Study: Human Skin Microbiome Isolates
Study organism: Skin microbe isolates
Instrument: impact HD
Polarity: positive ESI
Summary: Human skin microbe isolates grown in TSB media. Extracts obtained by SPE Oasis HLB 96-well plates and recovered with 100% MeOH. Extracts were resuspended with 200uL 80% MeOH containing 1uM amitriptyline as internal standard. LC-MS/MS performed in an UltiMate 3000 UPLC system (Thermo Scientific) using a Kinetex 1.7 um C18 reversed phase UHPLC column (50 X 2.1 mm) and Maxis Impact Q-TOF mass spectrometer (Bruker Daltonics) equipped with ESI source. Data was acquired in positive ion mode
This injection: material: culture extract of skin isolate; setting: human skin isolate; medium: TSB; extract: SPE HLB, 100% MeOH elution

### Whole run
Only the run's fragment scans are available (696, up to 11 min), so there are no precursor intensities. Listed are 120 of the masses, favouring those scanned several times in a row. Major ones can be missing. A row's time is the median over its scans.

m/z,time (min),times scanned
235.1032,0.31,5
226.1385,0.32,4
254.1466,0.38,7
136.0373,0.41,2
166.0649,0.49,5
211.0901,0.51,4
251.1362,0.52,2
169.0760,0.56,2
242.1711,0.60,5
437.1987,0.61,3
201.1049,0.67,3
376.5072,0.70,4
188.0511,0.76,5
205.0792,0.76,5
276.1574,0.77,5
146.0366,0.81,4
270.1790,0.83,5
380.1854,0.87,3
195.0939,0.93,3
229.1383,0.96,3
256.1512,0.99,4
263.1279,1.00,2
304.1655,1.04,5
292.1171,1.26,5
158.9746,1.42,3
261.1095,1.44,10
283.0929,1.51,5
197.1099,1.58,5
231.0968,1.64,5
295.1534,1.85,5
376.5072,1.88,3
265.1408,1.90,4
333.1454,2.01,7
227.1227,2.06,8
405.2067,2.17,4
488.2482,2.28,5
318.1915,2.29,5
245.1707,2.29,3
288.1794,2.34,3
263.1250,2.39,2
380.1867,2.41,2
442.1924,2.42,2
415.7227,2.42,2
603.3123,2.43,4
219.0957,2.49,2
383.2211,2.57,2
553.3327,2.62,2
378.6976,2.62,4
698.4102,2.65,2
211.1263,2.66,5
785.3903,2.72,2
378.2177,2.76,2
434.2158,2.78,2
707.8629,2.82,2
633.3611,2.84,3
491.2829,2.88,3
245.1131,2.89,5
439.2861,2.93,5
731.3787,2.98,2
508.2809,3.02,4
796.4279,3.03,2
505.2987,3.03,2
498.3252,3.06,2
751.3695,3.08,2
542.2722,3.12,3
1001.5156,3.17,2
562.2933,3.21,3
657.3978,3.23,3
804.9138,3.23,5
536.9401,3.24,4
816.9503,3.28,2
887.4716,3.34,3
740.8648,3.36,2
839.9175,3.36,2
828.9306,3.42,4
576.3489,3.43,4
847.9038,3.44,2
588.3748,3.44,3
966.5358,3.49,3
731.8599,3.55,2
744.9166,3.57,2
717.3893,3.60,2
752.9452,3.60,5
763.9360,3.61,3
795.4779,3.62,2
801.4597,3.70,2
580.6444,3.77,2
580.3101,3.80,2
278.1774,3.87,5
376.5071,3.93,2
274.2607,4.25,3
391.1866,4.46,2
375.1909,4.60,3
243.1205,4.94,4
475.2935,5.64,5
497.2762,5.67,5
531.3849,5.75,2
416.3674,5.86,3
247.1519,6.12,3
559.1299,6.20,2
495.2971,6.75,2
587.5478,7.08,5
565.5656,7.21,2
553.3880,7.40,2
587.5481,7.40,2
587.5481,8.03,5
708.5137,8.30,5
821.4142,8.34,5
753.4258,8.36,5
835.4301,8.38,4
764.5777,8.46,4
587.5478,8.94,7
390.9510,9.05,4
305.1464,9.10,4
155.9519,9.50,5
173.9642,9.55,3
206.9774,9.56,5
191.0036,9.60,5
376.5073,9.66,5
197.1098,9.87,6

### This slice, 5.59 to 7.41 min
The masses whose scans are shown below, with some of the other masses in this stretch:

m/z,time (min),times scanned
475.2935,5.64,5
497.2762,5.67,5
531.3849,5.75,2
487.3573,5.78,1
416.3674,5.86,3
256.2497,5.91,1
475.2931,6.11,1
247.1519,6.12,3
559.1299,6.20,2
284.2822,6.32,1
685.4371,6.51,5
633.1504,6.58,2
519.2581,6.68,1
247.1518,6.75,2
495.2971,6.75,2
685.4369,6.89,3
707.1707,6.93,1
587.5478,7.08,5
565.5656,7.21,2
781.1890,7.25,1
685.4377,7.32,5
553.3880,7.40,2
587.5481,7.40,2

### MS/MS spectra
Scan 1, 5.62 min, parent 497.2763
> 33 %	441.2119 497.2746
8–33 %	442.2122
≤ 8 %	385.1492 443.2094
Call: Best ion formula, uncertain: C26H34N8NaO+. A better scan would help confirm this. (p = 0.76).
Fragment ions:
- m/z 385.1492 C18H18N8NaO+
- m/z 441.2119 C22H26N8NaO+
- m/z 497.2746 C26H34N8NaO+ (precursor)

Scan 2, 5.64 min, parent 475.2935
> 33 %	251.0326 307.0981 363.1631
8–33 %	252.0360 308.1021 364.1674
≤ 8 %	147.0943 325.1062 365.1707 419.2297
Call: Best ion formula, uncertain: C26H35N8O+. This ion alone may not settle the call. Much of the strong signal is not assigned to this ion.

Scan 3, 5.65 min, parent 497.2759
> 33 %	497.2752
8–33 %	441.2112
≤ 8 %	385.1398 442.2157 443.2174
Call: Best ion formula, uncertain: C26H34N8NaO+. A better scan would help confirm this. (p = 0.78).
Fragment ions:
- m/z 441.2112 C22H26N8NaO+
- m/z 497.2752 C26H34N8NaO+ (precursor)

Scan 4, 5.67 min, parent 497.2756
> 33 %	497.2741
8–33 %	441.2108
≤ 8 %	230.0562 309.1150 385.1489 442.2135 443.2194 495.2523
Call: Best ion formula, uncertain: C26H34N8NaO+. A better scan would help confirm this. (p = 0.78).
Fragment ions:
- m/z 385.1489 C18H18N8NaO+
- m/z 441.2108 C22H26N8NaO+
- m/z 497.2741 C26H34N8NaO+ (precursor)

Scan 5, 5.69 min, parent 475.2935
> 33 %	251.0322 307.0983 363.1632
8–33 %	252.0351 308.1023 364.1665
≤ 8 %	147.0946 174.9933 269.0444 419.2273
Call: Best ion formula, uncertain: C26H35N8O+. This ion alone may not settle the call. Much of the strong signal is not assigned to this ion.

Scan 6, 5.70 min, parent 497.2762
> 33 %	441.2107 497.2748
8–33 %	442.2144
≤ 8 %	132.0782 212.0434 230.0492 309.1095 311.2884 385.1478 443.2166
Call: Best ion formula, uncertain: C26H34N8NaO+. A better scan would help confirm this. (p = 0.78).
Fragment ions:
- m/z 132.0782 C7H11NNa+
- m/z 441.2107 C22H26N8NaO+
- m/z 497.2748 C26H34N8NaO+ (precursor)

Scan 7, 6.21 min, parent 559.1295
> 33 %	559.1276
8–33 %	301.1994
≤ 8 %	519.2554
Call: Best ion formula, uncertain: C26H25ClN6NaO3S+. A better scan would help confirm this.

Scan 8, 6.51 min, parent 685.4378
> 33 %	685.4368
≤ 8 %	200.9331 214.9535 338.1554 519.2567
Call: Best ion formula, uncertain: C42H63NaO4P+. A better scan would help confirm this.

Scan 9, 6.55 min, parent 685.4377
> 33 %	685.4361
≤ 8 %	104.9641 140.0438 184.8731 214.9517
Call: Best ion formula, uncertain: C42H63NaO4P+. A better scan would help confirm this.

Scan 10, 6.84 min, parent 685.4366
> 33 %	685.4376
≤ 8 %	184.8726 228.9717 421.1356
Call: Best ion formula, uncertain: C42H63NaO4P+. This ion alone may not settle the call.

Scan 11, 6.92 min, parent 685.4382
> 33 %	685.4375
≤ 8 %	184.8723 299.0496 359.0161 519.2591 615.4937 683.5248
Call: The ion is C42H63NaO4P+. This ion alone may not settle the call.

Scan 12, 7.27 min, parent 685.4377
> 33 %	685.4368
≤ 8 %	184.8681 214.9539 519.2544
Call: The ion is C42H63NaO4P+. This ion alone may not settle the call.

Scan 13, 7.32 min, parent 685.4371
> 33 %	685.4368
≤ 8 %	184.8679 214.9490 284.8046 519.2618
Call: Best ion formula, uncertain: C37H67O7P2+. A better scan would help confirm this.

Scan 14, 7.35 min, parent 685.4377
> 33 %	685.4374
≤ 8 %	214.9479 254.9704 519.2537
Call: The ion is C42H63NaO4P+. This ion alone may not settle the call.

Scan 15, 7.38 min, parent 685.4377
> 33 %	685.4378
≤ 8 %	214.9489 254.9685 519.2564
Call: The ion is C42H63NaO4P+. This ion alone may not settle the call.

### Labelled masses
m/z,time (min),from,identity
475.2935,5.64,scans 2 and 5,tentatively C26H35N8O+ (the spectrum may be mixed)
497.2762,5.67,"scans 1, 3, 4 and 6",tentatively C26H34N8NaO+
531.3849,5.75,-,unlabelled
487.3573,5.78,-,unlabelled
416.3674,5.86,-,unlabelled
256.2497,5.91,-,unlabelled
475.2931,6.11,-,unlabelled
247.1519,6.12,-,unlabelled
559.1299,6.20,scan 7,tentatively C26H25ClN6NaO3S+
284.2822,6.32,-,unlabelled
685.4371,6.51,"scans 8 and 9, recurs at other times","tentatively C42H63NaO4P+ (perhaps background, or a peak's tail)"
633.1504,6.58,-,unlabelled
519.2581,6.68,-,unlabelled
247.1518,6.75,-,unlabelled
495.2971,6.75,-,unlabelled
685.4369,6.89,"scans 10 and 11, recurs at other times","tentatively C42H63NaO4P+ (perhaps background, or a peak's tail)"
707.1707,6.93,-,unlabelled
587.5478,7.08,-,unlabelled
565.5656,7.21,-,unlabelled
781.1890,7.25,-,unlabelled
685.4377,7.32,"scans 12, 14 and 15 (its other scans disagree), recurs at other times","probably C42H63NaO4P+ (perhaps background, or a peak's tail)"
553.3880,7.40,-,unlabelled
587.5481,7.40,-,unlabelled